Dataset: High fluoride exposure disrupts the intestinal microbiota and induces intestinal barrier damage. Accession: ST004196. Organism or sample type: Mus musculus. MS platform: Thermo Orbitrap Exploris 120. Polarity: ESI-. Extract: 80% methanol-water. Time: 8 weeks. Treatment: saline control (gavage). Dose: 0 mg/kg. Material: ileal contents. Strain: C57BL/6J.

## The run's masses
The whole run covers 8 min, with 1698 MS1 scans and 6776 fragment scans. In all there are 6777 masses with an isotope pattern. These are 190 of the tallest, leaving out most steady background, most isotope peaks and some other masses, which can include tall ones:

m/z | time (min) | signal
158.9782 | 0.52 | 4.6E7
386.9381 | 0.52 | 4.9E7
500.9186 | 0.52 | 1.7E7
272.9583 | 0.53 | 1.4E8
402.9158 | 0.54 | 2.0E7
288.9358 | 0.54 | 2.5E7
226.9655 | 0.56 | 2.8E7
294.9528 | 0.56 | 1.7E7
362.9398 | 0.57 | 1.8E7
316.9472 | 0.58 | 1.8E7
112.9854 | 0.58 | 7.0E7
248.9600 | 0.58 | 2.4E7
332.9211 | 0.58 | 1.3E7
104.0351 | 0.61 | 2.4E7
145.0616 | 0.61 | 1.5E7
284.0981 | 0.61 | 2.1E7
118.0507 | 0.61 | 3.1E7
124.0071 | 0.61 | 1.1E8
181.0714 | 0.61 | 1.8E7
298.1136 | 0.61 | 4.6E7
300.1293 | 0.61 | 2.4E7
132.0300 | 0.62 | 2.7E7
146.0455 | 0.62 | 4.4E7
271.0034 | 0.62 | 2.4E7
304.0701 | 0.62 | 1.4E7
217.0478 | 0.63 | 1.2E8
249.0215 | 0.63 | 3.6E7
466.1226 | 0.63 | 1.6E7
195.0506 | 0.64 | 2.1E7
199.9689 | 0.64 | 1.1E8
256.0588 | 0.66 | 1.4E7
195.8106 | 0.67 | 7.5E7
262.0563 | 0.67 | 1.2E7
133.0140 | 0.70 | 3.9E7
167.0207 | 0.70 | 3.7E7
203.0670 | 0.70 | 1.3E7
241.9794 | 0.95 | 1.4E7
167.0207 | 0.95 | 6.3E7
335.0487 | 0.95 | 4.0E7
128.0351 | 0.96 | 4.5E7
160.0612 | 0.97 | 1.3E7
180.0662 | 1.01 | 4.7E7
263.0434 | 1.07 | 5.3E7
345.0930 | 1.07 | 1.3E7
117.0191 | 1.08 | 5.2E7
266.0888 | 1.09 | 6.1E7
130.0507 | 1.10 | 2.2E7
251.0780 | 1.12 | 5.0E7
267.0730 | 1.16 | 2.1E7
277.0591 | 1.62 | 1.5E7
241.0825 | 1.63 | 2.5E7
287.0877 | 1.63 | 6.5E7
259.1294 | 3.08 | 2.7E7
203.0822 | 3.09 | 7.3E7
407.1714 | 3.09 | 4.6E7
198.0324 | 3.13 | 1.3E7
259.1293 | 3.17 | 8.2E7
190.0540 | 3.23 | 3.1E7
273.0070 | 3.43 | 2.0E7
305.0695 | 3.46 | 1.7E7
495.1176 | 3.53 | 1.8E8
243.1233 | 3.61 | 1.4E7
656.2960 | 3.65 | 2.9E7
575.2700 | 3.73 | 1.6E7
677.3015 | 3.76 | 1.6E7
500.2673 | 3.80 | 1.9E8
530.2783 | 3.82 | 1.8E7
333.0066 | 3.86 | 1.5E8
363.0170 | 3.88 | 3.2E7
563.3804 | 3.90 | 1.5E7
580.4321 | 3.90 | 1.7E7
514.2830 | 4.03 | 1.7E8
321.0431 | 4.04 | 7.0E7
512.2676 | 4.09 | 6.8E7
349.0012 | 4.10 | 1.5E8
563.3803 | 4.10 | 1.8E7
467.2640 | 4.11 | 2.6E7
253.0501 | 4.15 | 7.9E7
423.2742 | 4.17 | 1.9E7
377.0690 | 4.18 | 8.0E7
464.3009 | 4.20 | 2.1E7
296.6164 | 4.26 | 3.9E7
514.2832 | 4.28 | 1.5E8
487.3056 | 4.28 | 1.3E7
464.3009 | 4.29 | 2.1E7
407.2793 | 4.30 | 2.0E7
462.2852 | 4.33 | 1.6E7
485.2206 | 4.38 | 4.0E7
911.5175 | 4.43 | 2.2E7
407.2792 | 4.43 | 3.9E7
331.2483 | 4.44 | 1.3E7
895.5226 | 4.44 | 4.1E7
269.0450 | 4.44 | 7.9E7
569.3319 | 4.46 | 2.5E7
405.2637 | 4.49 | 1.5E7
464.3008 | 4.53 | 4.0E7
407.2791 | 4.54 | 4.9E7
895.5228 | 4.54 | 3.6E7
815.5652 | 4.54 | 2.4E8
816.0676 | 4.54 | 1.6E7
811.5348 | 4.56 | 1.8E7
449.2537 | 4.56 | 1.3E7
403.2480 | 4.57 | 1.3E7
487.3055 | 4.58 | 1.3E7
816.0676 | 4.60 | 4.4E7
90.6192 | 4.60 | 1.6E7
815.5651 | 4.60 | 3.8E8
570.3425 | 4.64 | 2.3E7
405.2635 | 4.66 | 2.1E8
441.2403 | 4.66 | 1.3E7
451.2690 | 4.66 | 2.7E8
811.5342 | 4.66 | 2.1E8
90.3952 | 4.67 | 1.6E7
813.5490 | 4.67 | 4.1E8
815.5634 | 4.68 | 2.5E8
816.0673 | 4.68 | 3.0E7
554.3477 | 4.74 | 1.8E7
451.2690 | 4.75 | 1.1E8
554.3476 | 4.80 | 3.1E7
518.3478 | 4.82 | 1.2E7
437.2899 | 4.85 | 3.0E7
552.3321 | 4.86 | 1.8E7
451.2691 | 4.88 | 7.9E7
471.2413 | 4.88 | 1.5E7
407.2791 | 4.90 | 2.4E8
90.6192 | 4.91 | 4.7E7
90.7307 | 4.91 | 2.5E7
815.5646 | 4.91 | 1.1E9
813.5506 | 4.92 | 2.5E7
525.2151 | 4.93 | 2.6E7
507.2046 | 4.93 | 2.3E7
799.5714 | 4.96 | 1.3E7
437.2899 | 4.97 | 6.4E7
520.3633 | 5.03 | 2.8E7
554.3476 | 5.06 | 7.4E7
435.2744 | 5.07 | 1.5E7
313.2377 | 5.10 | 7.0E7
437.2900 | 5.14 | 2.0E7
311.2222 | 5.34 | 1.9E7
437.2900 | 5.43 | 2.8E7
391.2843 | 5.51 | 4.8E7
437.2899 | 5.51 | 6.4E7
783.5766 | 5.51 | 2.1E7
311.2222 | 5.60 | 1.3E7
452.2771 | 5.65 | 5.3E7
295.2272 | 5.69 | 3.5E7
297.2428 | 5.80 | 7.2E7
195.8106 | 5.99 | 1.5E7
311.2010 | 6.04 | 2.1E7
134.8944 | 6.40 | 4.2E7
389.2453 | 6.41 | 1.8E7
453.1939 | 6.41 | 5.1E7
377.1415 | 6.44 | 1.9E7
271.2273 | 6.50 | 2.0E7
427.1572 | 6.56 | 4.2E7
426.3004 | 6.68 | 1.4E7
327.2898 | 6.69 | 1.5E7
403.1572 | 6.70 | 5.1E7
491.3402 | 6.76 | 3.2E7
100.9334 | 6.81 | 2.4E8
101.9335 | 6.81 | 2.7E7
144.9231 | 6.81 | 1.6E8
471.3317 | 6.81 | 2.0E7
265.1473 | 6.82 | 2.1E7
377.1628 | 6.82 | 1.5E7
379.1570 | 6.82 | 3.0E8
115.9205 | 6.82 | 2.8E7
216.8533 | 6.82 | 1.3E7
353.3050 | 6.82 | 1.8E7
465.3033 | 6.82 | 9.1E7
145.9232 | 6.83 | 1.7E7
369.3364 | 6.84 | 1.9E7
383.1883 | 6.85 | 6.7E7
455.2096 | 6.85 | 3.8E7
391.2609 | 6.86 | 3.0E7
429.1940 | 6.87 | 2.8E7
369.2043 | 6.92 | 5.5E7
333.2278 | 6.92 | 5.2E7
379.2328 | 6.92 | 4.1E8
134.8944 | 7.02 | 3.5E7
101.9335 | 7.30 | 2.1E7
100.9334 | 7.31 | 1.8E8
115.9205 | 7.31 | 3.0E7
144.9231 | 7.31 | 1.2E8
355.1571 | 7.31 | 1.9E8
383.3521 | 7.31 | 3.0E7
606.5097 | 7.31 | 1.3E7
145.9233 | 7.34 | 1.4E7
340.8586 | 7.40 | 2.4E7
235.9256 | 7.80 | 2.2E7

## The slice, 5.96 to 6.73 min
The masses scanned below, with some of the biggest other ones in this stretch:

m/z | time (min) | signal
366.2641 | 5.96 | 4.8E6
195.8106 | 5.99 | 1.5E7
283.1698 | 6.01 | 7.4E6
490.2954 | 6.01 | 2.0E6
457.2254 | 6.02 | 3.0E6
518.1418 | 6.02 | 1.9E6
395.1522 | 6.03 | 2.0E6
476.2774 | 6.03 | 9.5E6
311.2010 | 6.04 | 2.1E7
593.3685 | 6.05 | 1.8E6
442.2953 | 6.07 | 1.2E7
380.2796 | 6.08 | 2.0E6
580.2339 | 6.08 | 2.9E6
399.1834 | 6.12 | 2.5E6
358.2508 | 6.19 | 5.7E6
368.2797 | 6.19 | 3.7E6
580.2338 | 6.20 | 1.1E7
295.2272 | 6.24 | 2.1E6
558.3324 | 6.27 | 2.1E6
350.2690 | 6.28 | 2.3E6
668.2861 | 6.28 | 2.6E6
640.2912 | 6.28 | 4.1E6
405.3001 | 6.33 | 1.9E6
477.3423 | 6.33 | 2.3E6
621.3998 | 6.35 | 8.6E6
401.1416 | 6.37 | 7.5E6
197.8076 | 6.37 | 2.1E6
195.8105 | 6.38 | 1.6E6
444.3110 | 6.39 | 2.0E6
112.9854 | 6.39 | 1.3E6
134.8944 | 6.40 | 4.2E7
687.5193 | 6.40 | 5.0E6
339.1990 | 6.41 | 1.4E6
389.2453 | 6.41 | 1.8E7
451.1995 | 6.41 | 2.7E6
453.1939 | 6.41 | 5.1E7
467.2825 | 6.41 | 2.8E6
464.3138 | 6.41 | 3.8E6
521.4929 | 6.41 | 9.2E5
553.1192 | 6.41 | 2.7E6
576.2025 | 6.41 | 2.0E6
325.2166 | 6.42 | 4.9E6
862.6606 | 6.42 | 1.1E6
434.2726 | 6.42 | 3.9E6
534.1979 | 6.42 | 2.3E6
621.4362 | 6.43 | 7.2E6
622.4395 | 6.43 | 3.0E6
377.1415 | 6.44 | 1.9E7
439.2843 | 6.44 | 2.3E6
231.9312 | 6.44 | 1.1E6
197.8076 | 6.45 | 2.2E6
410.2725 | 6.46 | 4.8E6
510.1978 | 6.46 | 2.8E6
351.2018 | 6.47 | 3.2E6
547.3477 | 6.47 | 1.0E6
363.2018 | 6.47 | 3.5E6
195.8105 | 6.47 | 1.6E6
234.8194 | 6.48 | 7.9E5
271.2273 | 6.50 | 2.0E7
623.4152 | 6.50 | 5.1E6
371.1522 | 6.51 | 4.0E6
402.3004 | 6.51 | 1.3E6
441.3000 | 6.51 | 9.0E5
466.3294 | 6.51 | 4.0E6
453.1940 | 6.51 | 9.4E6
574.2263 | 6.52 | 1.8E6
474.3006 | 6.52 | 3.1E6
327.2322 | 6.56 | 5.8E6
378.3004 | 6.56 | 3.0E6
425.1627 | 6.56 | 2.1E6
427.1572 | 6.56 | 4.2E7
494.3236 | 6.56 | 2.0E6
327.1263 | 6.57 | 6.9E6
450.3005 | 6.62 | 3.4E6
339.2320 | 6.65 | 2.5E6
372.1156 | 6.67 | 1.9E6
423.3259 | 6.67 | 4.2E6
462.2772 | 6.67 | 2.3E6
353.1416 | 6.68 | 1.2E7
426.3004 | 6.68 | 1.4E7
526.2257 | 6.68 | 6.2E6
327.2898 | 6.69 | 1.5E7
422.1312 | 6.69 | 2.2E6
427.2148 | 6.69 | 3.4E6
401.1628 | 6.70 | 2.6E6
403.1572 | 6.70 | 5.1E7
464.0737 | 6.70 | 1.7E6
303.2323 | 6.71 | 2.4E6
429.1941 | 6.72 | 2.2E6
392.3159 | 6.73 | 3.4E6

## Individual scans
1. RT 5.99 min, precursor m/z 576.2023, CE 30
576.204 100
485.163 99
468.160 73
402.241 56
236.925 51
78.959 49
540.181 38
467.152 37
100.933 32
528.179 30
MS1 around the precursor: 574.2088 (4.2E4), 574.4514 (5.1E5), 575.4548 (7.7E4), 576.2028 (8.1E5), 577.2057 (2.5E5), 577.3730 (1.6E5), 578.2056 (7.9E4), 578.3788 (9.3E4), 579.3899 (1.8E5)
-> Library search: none. Formula: undetermined. Mass differences fit 2 H2O to 540.181.

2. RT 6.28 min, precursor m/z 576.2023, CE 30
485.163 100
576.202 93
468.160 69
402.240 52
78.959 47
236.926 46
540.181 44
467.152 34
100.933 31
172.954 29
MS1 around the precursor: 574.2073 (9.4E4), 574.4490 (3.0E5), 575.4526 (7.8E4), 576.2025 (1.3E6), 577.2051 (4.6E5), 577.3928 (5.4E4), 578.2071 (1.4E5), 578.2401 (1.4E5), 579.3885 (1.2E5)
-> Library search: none. Formula: undetermined. Mass differences fit 2 H2O to 540.181.

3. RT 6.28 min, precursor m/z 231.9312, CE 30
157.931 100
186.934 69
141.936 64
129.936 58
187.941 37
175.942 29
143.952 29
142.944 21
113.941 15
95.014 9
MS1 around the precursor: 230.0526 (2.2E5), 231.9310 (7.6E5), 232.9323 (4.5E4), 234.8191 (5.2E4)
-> Likely inorganic or metal-containing ion. (p = 0.80)

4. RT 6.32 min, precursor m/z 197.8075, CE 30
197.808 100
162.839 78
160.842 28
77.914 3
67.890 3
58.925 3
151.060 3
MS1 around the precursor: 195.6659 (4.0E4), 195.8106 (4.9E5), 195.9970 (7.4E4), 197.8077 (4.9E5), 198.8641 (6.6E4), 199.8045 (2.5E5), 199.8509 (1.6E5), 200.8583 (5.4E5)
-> Likely inorganic or metal-containing ion. (p = 0.65)

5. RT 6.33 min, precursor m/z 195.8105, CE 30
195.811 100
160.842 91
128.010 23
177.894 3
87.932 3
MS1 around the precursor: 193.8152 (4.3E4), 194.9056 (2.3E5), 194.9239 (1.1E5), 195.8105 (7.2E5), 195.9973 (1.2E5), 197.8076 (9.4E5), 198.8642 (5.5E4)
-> Likely inorganic or metal-containing ion. A better scan would help confirm this. (p = 0.78)

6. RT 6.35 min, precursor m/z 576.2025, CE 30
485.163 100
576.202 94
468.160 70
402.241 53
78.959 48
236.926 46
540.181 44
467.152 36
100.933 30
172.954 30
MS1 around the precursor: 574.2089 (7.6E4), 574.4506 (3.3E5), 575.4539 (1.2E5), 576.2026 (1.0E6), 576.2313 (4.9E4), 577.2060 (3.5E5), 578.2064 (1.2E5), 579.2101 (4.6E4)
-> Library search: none. Tentative formulas, best first: C25H39NO10PS-, score 0.09. Mass differences fit 2 H2O to 540.181.

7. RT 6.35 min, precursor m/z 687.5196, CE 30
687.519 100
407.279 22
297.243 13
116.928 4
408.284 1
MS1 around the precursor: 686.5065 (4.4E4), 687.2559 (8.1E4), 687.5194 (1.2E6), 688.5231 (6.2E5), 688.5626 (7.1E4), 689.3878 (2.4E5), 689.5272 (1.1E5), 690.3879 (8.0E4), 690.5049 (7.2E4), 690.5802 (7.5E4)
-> Tentative composition C42H71O7-. (p = 0.66).
Peak formulas, by exact mass:
- 297.243 = C18H33O3-
- 407.279 = C24H39O5-
- 687.519 = C42H71O7- (precursor)

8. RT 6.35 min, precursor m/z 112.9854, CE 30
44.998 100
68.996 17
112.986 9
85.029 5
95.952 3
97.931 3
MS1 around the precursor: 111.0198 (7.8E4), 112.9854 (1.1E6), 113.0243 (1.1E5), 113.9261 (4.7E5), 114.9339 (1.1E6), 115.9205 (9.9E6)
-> The ion is C2F3O2-. Much of the strong signal is not assigned to this ion.

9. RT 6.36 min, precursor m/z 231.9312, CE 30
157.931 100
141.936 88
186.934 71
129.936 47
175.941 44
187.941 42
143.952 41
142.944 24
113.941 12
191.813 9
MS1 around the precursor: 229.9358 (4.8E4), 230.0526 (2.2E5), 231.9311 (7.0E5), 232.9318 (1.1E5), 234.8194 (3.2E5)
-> Likely inorganic or metal-containing ion. (p = 0.80)

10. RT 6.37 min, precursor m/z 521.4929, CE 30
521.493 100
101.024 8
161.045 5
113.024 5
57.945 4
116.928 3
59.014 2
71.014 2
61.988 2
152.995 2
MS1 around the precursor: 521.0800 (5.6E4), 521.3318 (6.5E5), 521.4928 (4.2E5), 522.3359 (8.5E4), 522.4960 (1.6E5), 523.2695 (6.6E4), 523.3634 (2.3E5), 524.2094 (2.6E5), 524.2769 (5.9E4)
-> Tentative composition C34H65O3-. (p = 0.58) The spectrum may be mixed.
Peak formulas, by exact mass:
- 59.014 = C2H3O2-
- 71.014 = C3H3O2-
- 101.024 = C4H5O3-
- 113.024 = C5H5O3-
- 521.493 = C34H65O3- (precursor)

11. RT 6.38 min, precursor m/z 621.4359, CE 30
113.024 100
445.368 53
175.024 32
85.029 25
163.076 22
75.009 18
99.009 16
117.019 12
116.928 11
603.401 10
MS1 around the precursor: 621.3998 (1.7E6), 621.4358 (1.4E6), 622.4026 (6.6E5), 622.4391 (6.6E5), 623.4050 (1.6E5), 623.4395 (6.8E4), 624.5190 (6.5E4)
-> Tentative composition C36H61O8-. (p = 0.63) The spectrum may be mixed.
Peak formulas, by exact mass:
- 75.009 = C2H3O3-
- 85.029 = C4H5O2-
- 99.009 = C4H3O3-
- 113.024 = C5H5O3-
- 117.019 = C4H5O4-
- 163.076 = C10H11O2-
- 175.024 = C6H7O6-
- 445.368 = C29H49O3-

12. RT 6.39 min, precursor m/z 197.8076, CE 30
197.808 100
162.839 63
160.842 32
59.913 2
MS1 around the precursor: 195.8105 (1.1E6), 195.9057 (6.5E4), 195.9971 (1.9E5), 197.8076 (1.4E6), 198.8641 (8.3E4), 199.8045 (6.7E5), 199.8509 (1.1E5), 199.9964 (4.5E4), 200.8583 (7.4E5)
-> Likely inorganic or metal-containing ion. (p = 0.65)

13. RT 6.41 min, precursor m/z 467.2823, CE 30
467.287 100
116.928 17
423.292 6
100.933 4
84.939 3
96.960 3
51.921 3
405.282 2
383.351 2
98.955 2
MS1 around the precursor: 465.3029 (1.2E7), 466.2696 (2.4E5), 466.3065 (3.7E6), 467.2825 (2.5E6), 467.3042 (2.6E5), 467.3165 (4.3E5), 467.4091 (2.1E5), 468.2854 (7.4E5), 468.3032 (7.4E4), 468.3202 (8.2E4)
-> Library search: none. Formula: undetermined. Mass differences fit CO2 to 423.292.

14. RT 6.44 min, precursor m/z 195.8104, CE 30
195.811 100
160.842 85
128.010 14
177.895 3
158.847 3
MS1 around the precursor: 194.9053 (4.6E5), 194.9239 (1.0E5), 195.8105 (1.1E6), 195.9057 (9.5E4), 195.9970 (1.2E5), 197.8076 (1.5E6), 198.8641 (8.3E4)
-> Likely inorganic or metal-containing ion. A better scan would help confirm this. (p = 0.78)

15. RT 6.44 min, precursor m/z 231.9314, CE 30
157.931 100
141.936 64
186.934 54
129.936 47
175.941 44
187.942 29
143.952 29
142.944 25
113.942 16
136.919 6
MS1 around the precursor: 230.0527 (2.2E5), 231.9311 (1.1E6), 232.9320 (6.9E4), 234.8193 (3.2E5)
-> Likely inorganic or metal-containing ion. (p = 0.80)

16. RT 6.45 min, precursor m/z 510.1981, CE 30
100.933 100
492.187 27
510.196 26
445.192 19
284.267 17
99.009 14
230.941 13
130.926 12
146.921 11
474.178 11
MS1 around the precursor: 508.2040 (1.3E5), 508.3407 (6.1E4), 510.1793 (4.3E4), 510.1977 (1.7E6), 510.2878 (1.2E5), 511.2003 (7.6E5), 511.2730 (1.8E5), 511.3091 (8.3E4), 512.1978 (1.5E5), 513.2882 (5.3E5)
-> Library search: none. Formula: undetermined. Mass differences fit H2O to 492.187, 2 H2O to 474.178.

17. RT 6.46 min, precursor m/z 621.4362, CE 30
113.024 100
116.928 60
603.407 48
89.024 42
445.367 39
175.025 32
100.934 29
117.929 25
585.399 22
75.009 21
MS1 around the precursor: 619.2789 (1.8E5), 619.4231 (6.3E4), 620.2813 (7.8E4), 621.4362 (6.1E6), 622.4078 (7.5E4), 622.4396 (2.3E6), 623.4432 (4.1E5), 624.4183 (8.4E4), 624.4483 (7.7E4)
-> Tentative composition C36H61O8-. (p = 0.50).
Peak formulas, by exact mass:
- 75.009 = C2H3O3-
- 89.024 = C3H5O3-
- 113.024 = C5H5O3-
- 175.025 = C6H7O6-
- 445.367 = C29H49O3-

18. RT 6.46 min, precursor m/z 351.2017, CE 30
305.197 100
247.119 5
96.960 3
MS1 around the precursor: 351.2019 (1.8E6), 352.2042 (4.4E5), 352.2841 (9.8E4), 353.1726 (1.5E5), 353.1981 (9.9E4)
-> The ion is C16H31O8-. A better scan would help confirm this. (p = 0.93).
Peak formulas, by exact mass:
- 247.119 = C11H19O6-
- 305.197 = C15H29O6-

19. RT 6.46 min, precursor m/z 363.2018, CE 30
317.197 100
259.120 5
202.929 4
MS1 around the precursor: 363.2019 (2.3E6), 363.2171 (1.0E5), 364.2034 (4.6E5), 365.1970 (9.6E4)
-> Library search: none. Tentative formulas, best first: C17H31O8-, score 0.82. Mass differences fit CH2O2 to 317.197.

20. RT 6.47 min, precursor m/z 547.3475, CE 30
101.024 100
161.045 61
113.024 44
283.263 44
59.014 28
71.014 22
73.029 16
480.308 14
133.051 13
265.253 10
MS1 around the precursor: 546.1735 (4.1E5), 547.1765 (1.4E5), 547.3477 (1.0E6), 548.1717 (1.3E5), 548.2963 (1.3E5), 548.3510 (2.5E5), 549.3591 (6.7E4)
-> The ion is C28H51O10-. (p = 0.98).
Peak formulas, by exact mass:
- 59.014 = C2H3O2-
- 71.014 = C3H3O2-
- 73.029 = C3H5O2-
- 101.024 = C4H5O3-
- 113.024 = C5H5O3-
- 133.051 = C5H9O4-
- 161.045 = C6H9O5-
- 265.253 = C18H33O-
- 283.263 = C18H35O2-
- 480.308 = C27H44O7-•

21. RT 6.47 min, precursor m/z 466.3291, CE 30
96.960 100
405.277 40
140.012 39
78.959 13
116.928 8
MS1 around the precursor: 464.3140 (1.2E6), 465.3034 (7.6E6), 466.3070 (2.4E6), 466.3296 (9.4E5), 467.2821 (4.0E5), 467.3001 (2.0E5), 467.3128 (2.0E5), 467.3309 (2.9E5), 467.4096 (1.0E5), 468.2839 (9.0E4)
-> Tentative composition C23H49NO6P-. The spectrum may be mixed.

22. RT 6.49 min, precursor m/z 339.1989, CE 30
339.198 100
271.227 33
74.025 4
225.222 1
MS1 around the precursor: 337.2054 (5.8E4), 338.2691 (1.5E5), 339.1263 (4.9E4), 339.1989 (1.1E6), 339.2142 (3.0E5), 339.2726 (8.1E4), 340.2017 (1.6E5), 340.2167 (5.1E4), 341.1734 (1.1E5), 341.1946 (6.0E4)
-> Tentative composition C19H31O3S-. A better scan would help confirm this.

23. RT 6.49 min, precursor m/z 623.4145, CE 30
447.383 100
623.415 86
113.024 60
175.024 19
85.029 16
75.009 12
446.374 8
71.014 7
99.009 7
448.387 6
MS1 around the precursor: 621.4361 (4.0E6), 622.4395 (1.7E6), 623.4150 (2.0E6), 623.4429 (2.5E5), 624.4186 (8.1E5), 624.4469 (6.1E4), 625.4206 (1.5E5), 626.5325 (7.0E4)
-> Ion C35H59O9-, likely [M-H]- of C35H60O9; structure open. (p = 0.99). Class: Prenol lipids.
Peak formulas, by exact mass:
- 71.014 = C3H3O2-
- 75.009 = C2H3O3-
- 85.029 = C4H5O2-
- 99.009 = C4H3O3-
- 113.024 = C5H5O3-
- 175.024 = C6H7O6-
- 447.383 = C29H51O3-
- 623.415 = C35H59O9- (precursor)

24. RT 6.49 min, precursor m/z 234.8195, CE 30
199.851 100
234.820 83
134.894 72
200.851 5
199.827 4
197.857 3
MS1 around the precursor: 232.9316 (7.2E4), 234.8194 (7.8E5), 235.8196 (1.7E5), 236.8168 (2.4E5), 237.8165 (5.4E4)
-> Likely inorganic or metal-containing ion. (p = 0.80)

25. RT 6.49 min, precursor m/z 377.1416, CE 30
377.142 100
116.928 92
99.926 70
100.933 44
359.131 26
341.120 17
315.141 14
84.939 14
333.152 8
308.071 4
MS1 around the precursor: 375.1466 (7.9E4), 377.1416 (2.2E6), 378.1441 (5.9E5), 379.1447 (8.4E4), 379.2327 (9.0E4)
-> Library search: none. Formula: undetermined. Mass differences fit H2O to 359.131, 2 H2O to 341.120.

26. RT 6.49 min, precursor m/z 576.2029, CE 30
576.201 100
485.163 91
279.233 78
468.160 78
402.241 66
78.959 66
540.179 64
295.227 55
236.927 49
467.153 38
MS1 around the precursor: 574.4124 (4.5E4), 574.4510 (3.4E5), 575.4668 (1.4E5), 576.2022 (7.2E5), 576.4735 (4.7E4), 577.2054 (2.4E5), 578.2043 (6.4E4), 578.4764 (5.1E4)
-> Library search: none. Tentative formulas, best first: C25H39NO10PS-, score 0.12.

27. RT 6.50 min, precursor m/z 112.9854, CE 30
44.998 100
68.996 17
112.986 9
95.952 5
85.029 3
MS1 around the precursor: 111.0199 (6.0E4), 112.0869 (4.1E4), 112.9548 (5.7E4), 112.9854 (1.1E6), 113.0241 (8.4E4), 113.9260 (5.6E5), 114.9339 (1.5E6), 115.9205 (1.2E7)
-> The ion is C2H2NaO4-. This ion alone may not settle the call. (p = 0.92).
Peak formulas, by exact mass:
- 44.998 = CHO2-
- 68.996 = CH2NaO2-
- 112.986 = C2H2NaO4- (precursor)

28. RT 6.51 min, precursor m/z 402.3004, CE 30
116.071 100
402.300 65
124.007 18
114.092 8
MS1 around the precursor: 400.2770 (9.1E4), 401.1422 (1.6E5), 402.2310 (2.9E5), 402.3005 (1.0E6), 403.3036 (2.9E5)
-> Ion C25H40NO3-, likely [M-H]- of C25H41NO3; structure open. (p = 0.97).
Peak formulas, by exact mass:
- 114.092 = C6H12NO-
- 116.071 = C5H10NO2-
- 402.300 = C25H40NO3- (precursor)

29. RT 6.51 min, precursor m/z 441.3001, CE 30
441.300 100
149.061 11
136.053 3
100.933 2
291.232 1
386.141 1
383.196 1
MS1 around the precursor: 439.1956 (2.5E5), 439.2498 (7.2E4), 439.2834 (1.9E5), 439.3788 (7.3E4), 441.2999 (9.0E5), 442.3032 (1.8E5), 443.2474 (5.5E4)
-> Ion C28H41O4-, likely [M-H]- of C28H42O4; structure open. (p = 0.99).
Peak formulas, by exact mass:
- 136.053 = C8H8O2-•
- 149.061 = C9H9O2-
- 291.232 = C19H31O2-
- 441.300 = C28H41O4- (precursor)
Ranked candidates for C28H42O4 [M-H]-:
- atomaric acid, COc1cc(C)c(O)c(CC2(C)C(C)CCC3(C)C(CCC(=O)O)C(=C(C)C)CCC23)c1 0.21
- CC(=CCCC(C)=CCCC1(C)CCc2c(C)c(O)cc(C)c2O1)CCC=C(CO)CO 0.06
- CC(=CCCC1(C)CCc2c(C)c(O)cc(C)c2O1)CCC=C(C)CCCC(C)C(=O)O 0.04
- CC(=CCCC(C)=CCCC1(C)CCc2cc(O)c(C)c(C)c2O1)CCC=C(CO)CO 0.04
- other 0.65

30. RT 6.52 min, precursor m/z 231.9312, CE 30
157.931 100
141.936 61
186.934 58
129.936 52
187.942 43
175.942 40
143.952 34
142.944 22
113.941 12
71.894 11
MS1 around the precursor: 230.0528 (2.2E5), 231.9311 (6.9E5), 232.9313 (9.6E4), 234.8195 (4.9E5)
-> Likely inorganic or metal-containing ion. (p = 0.80)

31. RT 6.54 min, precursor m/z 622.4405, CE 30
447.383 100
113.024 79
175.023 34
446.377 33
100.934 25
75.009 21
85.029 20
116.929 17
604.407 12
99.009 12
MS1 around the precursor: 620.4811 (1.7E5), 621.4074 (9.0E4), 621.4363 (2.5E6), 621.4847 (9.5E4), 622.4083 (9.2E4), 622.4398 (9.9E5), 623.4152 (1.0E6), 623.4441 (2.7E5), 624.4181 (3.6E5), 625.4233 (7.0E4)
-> Tentative composition C36H61O8-. What was isolated is the M+1 isotope of that ion. (p = 0.87)

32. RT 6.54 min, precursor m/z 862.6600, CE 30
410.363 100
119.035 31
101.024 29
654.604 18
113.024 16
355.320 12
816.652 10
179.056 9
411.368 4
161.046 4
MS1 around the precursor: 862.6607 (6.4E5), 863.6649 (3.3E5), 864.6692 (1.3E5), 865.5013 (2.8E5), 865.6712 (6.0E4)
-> The ion is C47H92NO12-. (p = 0.98).
Peak formulas, by exact mass:
- 101.024 = C4H5O3-
- 113.024 = C5H5O3-
- 119.035 = C4H7O4-
- 161.046 = C6H9O5-
- 179.056 = C6H11O6-
- 410.363 = C25H48NO3-
- 654.604 = C40H80NO5-

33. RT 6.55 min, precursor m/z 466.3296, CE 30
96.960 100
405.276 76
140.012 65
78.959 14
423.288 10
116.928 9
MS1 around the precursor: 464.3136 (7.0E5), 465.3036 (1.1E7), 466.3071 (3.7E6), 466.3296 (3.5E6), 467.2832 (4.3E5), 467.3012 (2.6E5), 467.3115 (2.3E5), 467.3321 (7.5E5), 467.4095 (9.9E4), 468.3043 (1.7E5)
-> Tentative composition C23H49NO6P-. (p = 0.74) The spectrum may be mixed.
Peak formulas, by exact mass:
- 78.959 = O3P-
- 140.012 = C2H7NO4P-
- 405.276 = C21H42O5P-
- 423.288 = C21H44O6P-

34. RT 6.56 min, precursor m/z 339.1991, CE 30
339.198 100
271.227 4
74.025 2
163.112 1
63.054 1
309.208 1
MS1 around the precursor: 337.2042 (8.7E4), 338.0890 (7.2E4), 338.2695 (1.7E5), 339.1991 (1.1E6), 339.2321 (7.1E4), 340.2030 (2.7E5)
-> Tentative composition C19H31O3S-. A better scan would help confirm this.

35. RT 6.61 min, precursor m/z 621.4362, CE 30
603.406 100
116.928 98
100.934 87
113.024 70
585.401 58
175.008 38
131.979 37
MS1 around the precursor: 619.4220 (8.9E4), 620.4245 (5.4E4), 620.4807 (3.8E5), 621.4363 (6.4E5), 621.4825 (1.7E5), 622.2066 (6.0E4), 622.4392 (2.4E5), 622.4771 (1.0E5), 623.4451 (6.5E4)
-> The ion is C36H61O8-. A better scan would help confirm this. Much of the strong signal is not assigned to this ion.

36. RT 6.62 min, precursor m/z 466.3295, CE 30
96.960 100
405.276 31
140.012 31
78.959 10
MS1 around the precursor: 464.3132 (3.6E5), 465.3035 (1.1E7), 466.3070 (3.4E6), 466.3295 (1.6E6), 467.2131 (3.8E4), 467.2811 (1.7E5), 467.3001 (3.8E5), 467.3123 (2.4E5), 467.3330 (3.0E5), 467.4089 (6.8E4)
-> Tentative composition C23H49NO6P-. The spectrum may be mixed.

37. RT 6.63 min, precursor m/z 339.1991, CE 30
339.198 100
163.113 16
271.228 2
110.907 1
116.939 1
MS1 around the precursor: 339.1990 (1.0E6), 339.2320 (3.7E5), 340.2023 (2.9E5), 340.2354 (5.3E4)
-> Tentative composition C19H31O3S-. A better scan would help confirm this. (p = 0.79).
Peak formulas, by exact mass:
- 163.113 = C11H15O-
- 339.198 = C19H31O3S- (precursor)

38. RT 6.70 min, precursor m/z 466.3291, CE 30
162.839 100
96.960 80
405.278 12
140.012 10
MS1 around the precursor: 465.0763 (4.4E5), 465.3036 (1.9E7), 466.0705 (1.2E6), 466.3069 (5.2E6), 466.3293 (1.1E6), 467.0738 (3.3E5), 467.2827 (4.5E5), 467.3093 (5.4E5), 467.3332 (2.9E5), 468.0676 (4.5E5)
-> Tentative composition C23H49NO6P-. A better scan would help confirm this. The spectrum may be mixed.

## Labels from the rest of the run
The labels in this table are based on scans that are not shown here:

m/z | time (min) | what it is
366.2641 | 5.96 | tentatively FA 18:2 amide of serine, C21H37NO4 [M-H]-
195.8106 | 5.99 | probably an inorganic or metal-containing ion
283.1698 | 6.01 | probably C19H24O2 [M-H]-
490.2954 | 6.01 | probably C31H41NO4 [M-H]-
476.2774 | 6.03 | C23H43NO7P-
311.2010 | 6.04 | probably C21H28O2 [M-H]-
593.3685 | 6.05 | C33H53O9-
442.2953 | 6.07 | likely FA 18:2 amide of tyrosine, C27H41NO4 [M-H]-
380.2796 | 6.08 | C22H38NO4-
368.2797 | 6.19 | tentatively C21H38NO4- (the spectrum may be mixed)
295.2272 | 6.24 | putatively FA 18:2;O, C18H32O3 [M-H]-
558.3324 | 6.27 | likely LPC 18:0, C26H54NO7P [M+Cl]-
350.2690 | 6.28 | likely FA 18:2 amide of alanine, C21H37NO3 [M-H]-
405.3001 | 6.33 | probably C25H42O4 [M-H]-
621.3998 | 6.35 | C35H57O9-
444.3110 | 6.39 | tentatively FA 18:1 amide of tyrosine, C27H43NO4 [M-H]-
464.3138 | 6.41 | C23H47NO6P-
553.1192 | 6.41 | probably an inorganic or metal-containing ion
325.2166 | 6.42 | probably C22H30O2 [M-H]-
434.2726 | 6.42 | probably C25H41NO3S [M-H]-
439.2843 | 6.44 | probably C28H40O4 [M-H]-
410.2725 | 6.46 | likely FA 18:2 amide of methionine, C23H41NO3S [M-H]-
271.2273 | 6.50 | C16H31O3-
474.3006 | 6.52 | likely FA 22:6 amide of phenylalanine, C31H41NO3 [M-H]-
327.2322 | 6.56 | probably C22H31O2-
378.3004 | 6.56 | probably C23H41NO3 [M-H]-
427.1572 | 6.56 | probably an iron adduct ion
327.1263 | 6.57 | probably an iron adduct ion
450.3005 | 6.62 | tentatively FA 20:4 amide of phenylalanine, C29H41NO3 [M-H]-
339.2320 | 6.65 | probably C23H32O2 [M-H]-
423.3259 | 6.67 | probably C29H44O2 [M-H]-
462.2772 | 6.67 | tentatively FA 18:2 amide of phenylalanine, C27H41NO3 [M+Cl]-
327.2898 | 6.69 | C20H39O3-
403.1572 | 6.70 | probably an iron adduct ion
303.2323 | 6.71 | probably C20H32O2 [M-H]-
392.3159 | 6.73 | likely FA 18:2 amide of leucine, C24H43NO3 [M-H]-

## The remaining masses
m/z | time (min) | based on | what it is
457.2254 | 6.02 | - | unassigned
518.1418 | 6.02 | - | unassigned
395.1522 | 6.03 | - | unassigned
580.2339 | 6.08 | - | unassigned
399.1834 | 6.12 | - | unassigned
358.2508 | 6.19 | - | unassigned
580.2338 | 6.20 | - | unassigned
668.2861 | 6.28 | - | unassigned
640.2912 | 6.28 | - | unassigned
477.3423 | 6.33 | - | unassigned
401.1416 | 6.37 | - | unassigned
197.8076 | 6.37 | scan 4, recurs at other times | probably an inorganic or metal-containing ion (perhaps background, or a peak's tail)
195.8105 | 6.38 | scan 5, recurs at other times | probably an inorganic or metal-containing ion (perhaps background, or a peak's tail)
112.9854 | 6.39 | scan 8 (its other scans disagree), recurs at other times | probably C2F3O2- (the spectrum may be mixed) (perhaps background, or a peak's tail)
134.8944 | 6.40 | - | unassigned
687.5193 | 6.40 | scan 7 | tentatively C42H71O7-
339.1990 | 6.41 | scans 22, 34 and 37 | tentatively C19H31O3S-
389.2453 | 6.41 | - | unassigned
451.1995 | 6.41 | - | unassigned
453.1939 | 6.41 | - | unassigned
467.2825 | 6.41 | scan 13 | unassigned
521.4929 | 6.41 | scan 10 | tentatively C34H65O3- (the spectrum may be mixed)
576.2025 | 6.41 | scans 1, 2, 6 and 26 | unassigned
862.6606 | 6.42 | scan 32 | C47H92NO12-
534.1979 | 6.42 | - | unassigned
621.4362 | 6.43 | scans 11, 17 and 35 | tentatively C36H61O8- (the spectrum may be mixed)
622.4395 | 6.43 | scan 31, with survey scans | probably an isotope peak of 621.4362
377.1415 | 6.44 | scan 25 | unassigned
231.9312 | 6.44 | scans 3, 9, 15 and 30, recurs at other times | probably an inorganic or metal-containing ion (perhaps background, or a peak's tail)
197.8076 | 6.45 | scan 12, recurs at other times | probably an inorganic or metal-containing ion (perhaps background, or a peak's tail)
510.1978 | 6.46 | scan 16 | unassigned
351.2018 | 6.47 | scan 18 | probably C16H31O8-
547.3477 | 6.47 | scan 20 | C28H51O10-
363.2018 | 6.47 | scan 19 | unassigned
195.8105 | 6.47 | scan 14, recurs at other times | probably an inorganic or metal-containing ion (perhaps background, or a peak's tail)
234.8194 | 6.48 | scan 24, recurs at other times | probably an inorganic or metal-containing ion (perhaps background, or a peak's tail)
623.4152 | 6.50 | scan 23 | probably C35H60O9 [M-H]-
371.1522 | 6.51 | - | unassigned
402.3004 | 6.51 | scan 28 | probably C25H41NO3 [M-H]-
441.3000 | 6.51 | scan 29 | probably C28H42O4 [M-H]-
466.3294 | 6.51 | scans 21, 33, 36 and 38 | tentatively C23H49NO6P- (the spectrum may be mixed)
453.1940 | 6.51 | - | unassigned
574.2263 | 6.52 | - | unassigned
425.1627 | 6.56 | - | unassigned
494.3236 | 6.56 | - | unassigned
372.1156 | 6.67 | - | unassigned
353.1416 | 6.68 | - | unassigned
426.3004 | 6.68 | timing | probably [M-H]- of the molecule that gives 462.2772 (tentatively FA 18:2 amide of phenylalanine)
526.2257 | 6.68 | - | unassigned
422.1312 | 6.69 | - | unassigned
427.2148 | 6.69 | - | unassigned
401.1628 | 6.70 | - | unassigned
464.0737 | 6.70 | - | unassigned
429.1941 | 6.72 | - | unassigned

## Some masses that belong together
- At 6.67 min, 2 masses probably come from one molecule, tentatively FA 18:2 amide of phenylalanine (C27H41NO3): 462.2772 [M+Cl]- and 426.3004 [M-H]-.